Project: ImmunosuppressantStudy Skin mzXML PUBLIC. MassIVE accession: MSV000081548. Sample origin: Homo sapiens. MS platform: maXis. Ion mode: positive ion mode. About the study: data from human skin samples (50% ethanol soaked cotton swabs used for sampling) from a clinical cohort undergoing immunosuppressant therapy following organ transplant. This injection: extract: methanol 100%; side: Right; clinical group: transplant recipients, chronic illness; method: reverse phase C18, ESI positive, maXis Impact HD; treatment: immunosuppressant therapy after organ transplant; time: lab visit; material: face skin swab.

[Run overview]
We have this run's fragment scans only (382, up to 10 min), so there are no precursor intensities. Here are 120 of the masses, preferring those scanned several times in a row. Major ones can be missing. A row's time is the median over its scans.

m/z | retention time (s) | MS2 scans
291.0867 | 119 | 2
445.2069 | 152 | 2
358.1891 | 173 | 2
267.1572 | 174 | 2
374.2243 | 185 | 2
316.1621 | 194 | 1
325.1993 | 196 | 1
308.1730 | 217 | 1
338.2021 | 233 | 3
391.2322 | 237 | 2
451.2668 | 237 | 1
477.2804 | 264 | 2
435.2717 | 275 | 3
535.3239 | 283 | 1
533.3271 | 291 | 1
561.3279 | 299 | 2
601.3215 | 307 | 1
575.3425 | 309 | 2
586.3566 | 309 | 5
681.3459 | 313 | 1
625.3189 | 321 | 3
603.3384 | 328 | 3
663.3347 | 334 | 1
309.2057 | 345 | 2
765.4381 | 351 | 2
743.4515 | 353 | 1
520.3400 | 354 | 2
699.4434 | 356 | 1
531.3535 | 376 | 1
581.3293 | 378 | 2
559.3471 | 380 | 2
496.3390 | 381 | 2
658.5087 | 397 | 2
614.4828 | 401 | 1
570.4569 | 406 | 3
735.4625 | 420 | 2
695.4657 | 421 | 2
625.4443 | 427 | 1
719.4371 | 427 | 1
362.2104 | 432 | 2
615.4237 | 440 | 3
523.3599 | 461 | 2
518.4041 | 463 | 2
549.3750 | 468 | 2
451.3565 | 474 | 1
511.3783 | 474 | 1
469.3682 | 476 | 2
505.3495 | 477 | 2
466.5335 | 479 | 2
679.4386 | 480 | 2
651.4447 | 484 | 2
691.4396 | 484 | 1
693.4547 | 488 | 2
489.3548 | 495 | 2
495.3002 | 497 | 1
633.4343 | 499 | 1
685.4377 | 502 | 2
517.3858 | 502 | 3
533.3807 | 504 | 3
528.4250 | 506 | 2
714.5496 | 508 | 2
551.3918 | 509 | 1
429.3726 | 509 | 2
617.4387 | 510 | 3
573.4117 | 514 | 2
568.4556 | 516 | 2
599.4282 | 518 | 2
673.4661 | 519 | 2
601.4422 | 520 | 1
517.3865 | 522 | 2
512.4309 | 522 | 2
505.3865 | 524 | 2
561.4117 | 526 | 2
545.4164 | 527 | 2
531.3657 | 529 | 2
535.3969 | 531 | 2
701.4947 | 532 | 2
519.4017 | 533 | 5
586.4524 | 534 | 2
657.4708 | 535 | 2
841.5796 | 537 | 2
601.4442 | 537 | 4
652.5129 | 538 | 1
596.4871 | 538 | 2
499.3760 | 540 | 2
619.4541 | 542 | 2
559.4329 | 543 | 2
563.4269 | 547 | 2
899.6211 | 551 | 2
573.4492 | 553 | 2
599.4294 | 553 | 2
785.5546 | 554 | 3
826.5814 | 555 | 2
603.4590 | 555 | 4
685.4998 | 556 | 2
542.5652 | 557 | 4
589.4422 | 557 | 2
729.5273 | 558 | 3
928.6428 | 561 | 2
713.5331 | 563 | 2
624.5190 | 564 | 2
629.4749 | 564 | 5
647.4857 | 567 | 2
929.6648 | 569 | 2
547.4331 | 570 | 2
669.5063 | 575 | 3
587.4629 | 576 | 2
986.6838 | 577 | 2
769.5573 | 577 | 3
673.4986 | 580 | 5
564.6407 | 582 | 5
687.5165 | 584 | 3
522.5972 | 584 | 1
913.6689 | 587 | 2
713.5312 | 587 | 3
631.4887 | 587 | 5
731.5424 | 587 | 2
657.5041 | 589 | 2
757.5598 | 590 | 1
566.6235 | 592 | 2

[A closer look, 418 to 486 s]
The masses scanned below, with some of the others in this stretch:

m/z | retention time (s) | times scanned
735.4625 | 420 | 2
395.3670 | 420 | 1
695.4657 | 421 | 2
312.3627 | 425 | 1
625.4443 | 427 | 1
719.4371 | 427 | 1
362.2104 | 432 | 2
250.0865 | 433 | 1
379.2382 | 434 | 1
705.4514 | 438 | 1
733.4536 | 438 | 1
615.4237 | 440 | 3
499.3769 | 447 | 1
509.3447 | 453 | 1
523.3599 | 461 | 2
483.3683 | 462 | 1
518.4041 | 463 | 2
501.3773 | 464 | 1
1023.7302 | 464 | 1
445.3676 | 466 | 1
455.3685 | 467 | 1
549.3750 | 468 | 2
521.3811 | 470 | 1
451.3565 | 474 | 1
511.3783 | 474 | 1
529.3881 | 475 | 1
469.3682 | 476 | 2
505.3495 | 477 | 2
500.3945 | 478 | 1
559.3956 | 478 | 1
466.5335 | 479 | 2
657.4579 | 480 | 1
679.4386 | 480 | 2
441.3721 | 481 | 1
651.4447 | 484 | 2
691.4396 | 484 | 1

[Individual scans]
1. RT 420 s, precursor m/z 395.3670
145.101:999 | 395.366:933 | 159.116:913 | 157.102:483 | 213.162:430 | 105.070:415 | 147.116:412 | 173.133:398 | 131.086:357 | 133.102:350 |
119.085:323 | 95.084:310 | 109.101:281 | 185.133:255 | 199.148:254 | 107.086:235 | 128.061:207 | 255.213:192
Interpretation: Tentative composition C29H47+. Likely class: Steroids and steroid derivatives.
Chance of each structure: Ikshusterol, CCC(CCC(C)C1CCC2C3C(O)C=C4CC(O)CCC4(C)C3CCC12C)C(C)C as [M+H-2H2O]+ (19%); Stigmast-4-ene-3,6-diol, CCC(CCC(C)C1CCC2C3CC(O)C4=CC(O)CCC4(C)C3CCC12C)C(C)C as [M+H-2H2O]+ (4%); CCC(CCC(C)C1CCC2C3C=CC4=CC=CCC4(C)C3CCC12C)C(C)C as [M+H]+ (4%); not listed (73%)
Fragment ions: 395.366 C29H47+ precursor; 199.148 C15H19+; 185.133 C14H17+; 173.133 C13H17+; 159.116 C12H15+; 157.102 C12H13+; 147.116 C11H15+; 145.101 C11H13+; 133.102 C10H13+; 131.086 C10H11+; 128.061 C10H8+•; 119.085 C9H11+; 109.101 C8H13+; 107.086 C8H11+; 105.070 C8H9+

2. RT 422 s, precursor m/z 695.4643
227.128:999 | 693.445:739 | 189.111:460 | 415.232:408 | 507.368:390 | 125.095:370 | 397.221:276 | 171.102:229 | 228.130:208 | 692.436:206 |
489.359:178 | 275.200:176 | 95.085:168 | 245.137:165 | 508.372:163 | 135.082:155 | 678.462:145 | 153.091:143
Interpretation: Low-mass fragments fit 171.102 C9H15O3+. Formula: undetermined. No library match.

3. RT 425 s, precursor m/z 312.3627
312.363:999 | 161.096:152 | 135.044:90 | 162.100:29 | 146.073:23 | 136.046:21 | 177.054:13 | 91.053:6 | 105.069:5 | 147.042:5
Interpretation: Tentative composition C21H46N+. A better scan would help confirm this.

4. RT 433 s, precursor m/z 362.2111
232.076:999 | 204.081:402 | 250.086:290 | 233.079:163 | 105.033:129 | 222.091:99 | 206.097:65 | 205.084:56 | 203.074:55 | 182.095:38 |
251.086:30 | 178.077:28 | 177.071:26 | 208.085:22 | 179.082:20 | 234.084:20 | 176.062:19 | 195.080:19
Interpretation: [M+H]+ of Octocrylene (C24H27NO2); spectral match. CCCCC(CC)COC(=O)C(C#N)=C(c1ccccc1)c1ccccc1. Compound class: Benzenoids / Benzene and substituted derivatives.
Fragment ions: 250.086 C16H12NO2+; 232.076 C16H10NO+; 206.097 C15H12N+; 204.081 C15H10N+; 182.095 C13H12N+; 177.071 C14H9+; 105.033 C7H5O+

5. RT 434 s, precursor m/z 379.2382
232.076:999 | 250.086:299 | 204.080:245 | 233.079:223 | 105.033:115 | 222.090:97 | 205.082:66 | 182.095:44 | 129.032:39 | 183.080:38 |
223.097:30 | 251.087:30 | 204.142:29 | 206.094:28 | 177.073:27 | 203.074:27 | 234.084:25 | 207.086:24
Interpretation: Elutes with scan 4, and together they fit one molecule, C24H27NO2, as [M+H]+ there and [M+NH4]+ here. Tentatively Octocrylene, CCCCC(CC)COC(=O)C(C#N)=C(c1ccccc1)c1ccccc1 (C24H27NO2, [M+NH4]+). Some main peaks are unassigned, so the spectrum may be mixed.

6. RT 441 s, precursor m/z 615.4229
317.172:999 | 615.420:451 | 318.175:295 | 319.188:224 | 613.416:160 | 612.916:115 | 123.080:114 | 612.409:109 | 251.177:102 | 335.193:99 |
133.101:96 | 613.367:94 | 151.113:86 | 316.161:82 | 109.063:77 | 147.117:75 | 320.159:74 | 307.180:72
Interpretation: Low-mass fragments fit 151.113 C10H15O+, 147.117 C11H15+, 133.101 C10H13+. Formula: undetermined. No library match.

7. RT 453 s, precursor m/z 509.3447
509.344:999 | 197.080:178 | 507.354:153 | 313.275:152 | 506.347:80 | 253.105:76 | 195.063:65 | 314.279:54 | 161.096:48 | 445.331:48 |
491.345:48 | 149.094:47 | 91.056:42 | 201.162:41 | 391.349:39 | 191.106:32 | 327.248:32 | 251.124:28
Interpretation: Tentative composition C29H49O7+. A better scan would help confirm this.

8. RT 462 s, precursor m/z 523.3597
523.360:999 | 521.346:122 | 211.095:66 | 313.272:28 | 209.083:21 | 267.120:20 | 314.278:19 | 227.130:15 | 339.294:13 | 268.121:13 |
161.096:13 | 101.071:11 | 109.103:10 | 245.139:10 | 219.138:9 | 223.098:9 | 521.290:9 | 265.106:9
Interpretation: The ion is C28H52NaO7+. A better scan would help confirm this.

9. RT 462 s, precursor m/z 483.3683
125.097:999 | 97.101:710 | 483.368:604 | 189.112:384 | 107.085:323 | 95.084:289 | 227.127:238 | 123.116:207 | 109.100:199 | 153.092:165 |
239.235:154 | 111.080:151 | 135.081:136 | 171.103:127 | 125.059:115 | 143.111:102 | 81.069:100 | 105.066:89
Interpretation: Tentative composition C28H51O6+. May be an in-source fragment.
Fragment ions: 483.368 C28H51O6+ precursor; 227.127 C12H19O4+; 189.112 C9H17O4+; 153.092 C9H13O2+; 135.081 C9H11O+; 125.097 C8H13O+; 125.059 C7H9O2+; 123.116 C9H15+; 111.080 C7H11O+; 107.085 C8H11+; 97.101 C7H13+; 81.069 C6H9+

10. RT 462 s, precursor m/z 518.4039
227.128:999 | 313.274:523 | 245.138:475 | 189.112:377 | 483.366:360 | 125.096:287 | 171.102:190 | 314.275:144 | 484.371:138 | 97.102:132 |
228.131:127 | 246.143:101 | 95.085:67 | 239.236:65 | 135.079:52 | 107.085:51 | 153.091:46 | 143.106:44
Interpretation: Tentative composition C28H56NO7+.
Fragment ions: 483.366 C28H51O6+ (loss of H2O + NH3); 313.274 C19H37O3+; 245.138 C12H21O5+; 239.236 C16H31O+; 227.128 C12H19O4+; 189.112 C9H17O4+; 171.102 C9H15O3+; 153.091 C9H13O2+; 143.106 C8H15O2+; 125.096 C8H13O+; 107.085 C8H11+; 97.102 C7H13+; 95.085 C7H11+

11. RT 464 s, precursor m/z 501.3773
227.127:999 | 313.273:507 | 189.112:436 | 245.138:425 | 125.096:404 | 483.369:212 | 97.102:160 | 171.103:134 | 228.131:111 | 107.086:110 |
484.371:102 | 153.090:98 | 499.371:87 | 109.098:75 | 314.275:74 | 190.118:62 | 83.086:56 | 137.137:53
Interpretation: Tentative composition C28H53O7+.
Fragment ions: 483.369 C28H51O6+ (loss of H2O); 313.273 C19H37O3+; 245.138 C12H21O5+; 227.127 C12H19O4+; 189.112 C9H17O4+; 171.103 C9H15O3+; 153.090 C9H13O2+; 125.096 C8H13O+; 107.086 C8H11+; 97.102 C7H13+; 83.086 C6H11+

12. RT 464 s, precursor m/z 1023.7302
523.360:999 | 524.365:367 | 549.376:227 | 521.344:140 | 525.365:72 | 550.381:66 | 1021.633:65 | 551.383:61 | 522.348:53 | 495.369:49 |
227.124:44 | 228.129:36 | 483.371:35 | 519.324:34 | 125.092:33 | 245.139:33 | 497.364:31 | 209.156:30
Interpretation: Tentative composition C56H104NaO14+. Some main peaks are unassigned, so the spectrum may be mixed.

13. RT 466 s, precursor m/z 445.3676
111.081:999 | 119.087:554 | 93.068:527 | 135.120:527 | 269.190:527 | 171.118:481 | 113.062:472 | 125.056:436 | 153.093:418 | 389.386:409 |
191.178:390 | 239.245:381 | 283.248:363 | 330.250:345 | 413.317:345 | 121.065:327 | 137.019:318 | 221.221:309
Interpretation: Tentative composition C29H49O3+. A better scan would help confirm this. Some main peaks are unassigned, so the spectrum may be mixed.

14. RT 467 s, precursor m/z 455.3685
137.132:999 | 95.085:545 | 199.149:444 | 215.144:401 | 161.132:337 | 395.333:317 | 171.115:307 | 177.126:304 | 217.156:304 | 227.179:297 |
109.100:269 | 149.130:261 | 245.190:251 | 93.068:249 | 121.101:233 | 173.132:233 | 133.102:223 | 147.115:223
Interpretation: Low-mass fragments fit 173.132 C13H17+, 161.132 C12H17+, 137.132 C10H17+, 133.102 C10H13+, 121.101 C9H13+. Formula: undetermined. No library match.

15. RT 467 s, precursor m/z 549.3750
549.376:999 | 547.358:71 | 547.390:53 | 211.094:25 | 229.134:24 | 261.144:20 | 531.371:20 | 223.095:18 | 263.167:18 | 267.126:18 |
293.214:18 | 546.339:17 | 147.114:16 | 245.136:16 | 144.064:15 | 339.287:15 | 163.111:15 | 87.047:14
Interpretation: Formula: undetermined. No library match.

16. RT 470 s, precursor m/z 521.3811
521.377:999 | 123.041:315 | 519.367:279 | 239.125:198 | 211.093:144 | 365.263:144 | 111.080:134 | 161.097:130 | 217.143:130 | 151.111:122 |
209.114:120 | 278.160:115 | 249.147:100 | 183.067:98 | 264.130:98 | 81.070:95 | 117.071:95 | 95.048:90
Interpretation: Low-mass fragments fit 117.071 C9H9+, 81.070 C6H9+. Formula: undetermined. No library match.

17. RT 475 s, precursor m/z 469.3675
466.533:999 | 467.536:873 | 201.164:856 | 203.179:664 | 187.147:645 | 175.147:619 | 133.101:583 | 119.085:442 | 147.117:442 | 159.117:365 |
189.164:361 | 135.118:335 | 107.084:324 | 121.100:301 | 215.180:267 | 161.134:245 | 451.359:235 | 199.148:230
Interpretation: Likely formula C31H48O3 ([M+H]+, ion C31H49O3+).

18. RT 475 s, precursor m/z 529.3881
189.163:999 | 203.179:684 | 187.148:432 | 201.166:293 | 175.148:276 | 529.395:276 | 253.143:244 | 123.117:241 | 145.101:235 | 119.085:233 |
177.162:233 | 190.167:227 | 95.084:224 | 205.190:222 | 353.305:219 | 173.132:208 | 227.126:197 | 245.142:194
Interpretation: Tentative composition C33H53O5+.
Fragment ions: 529.395 C33H53O5+ precursor; 353.305 C22H41O3+; 253.143 C14H21O4+; 203.179 C15H23+; 189.163 C14H21+; 187.148 C14H19+; 175.148 C13H19+; 173.132 C13H17+; 145.101 C11H13+; 123.117 C9H15+; 119.085 C9H11+

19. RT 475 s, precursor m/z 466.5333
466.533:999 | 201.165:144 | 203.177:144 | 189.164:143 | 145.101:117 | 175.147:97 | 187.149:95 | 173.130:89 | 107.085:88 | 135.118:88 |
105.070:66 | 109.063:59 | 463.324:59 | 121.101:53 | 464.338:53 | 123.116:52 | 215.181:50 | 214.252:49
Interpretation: Tentative composition C32H68N+. A better scan would help confirm this.

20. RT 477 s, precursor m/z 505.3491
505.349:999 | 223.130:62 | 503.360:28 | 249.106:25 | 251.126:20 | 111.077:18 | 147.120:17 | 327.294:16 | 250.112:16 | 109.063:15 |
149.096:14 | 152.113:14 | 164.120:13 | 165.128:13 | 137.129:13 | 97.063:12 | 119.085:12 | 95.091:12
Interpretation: Tentative composition C30H49O6+. A better scan would help confirm this.

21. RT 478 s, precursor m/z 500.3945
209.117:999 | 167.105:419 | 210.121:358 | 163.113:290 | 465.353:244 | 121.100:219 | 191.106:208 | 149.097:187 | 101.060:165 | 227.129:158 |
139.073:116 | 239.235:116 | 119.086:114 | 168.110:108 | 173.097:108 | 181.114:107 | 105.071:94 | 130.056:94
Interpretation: Tentative composition C28H54NO6+.
Fragment ions: 227.129 C12H19O4+; 209.117 C12H17O3+; 191.106 C12H15O2+; 173.097 C12H13O+; 163.113 C11H15O+; 149.097 C10H13O+; 119.086 C9H11+; 105.071 C8H9+; 101.060 C5H9O2+

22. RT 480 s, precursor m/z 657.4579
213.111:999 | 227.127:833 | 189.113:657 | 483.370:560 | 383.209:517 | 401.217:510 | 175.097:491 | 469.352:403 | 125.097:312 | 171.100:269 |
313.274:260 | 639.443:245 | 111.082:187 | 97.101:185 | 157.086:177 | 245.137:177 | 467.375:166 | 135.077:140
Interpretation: Tentative composition C36H65O10+.
Fragment ions: 639.443 C36H63O9+ (loss of H2O); 483.370 C28H51O6+; 469.352 C27H49O6+; 467.375 C28H51O5+; 401.217 C20H33O8+; 313.274 C19H37O3+; 245.137 C12H21O5+; 227.127 C12H19O4+; 213.111 C11H17O4+; 189.113 C9H17O4+; 175.097 C8H15O4+; 157.086 C8H13O3+; 125.097 C8H13O+; 97.101 C7H13+

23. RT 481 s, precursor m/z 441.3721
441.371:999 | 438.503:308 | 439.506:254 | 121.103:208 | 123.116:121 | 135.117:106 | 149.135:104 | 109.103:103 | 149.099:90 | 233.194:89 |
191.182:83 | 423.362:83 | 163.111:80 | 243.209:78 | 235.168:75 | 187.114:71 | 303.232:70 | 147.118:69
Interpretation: The ion is C30H49O2+.

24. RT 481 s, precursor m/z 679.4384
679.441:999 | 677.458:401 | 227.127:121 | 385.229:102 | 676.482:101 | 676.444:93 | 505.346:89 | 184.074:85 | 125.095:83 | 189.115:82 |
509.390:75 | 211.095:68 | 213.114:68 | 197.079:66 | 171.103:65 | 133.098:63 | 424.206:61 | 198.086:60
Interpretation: The ion is C36H64NaO10+. Another ion of the same compound would help confirm this.

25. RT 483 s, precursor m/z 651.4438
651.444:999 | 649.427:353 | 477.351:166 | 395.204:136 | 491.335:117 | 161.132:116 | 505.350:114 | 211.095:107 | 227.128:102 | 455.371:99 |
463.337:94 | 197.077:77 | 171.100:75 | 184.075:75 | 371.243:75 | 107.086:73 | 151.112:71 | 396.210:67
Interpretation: Low-mass fragments fit 161.132 C12H17+, 107.086 C8H11+. Formula: undetermined. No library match.

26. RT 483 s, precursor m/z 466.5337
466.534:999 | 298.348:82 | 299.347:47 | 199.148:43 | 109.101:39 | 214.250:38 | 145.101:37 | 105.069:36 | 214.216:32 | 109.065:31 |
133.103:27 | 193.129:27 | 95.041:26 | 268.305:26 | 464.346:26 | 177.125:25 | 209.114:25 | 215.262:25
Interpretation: Tentative composition C32H68N+.

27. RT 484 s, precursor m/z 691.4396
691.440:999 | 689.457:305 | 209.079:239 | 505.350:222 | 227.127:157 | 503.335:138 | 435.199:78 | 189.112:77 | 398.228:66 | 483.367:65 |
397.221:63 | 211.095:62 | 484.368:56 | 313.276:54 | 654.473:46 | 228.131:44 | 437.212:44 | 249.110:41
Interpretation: The ion is C37H64NaO10+. Likely class: Glycerolipids. A better scan would help confirm this.
Fragment ions: 691.440 C37H64NaO10+ precursor; 437.212 C21H34NaO8+; 435.199 C21H32NaO8+; 249.110 C12H18NaO4+; 227.127 C12H19O4+; 209.079 C9H14NaO4+; 189.112 C9H17O4+

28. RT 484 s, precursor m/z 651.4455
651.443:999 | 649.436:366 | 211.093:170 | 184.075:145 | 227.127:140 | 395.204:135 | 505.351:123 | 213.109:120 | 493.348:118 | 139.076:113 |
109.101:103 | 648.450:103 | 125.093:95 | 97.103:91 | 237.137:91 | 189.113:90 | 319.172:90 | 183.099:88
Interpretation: Low-mass fragments fit 109.101 C8H13+. Formula: undetermined. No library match.

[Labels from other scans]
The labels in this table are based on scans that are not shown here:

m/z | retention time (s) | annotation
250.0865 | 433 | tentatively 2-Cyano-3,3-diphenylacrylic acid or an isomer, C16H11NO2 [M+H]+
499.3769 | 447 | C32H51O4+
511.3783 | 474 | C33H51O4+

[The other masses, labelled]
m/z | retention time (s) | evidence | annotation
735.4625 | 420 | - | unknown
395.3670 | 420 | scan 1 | tentatively C29H47+
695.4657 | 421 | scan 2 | unknown
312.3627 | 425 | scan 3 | tentatively C21H46N+
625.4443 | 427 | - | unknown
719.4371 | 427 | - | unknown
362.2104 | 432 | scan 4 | putatively Octocrylene, C24H27NO2 [M+H]+, usually a lab contaminant
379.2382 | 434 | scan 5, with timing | probably [M+NH4]+ of the molecule that gives 362.2104 (putatively Octocrylene), usually a lab contaminant
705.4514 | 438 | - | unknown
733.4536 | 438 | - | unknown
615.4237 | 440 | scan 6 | unknown
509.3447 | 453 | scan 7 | tentatively C29H49O7+
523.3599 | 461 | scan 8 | probably C28H52NaO7+
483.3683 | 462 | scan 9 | tentatively C28H51O6+
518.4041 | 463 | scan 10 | tentatively C28H56NO7+
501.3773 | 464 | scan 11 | tentatively C28H53O7+
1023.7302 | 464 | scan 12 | tentatively C56H104NaO14+ (the spectrum may be mixed)
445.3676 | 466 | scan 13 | tentatively C29H49O3+ (the spectrum may be mixed)
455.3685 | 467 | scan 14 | unknown
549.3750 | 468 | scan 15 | unknown
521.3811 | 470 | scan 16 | unknown
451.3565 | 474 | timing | probably [M+H-H2O]+ of the molecule that gives 469.3682 (C31H48O3)
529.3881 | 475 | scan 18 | tentatively C33H53O5+
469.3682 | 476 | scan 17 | probably C31H48O3 [M+H]+
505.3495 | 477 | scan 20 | tentatively C30H49O6+
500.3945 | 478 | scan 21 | tentatively C28H54NO6+
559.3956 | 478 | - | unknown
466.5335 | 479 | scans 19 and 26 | tentatively C32H68N+
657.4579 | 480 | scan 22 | tentatively C36H65O10+
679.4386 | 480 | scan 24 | probably C36H64NaO10+
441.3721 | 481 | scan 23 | probably C30H49O2+
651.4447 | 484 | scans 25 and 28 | unknown
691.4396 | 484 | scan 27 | probably C37H64NaO10+

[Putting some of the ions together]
- At 432 s, 2 masses probably come from one molecule, putatively Octocrylene (C24H27NO2), usually a lab contaminant: 362.2104 [M+H]+ and 379.2382 [M+NH4]+.
- At 476 s, 2 masses probably come from one molecule, C31H48O3: 469.3682 [M+H]+ and 451.3565 [M+H-H2O]+.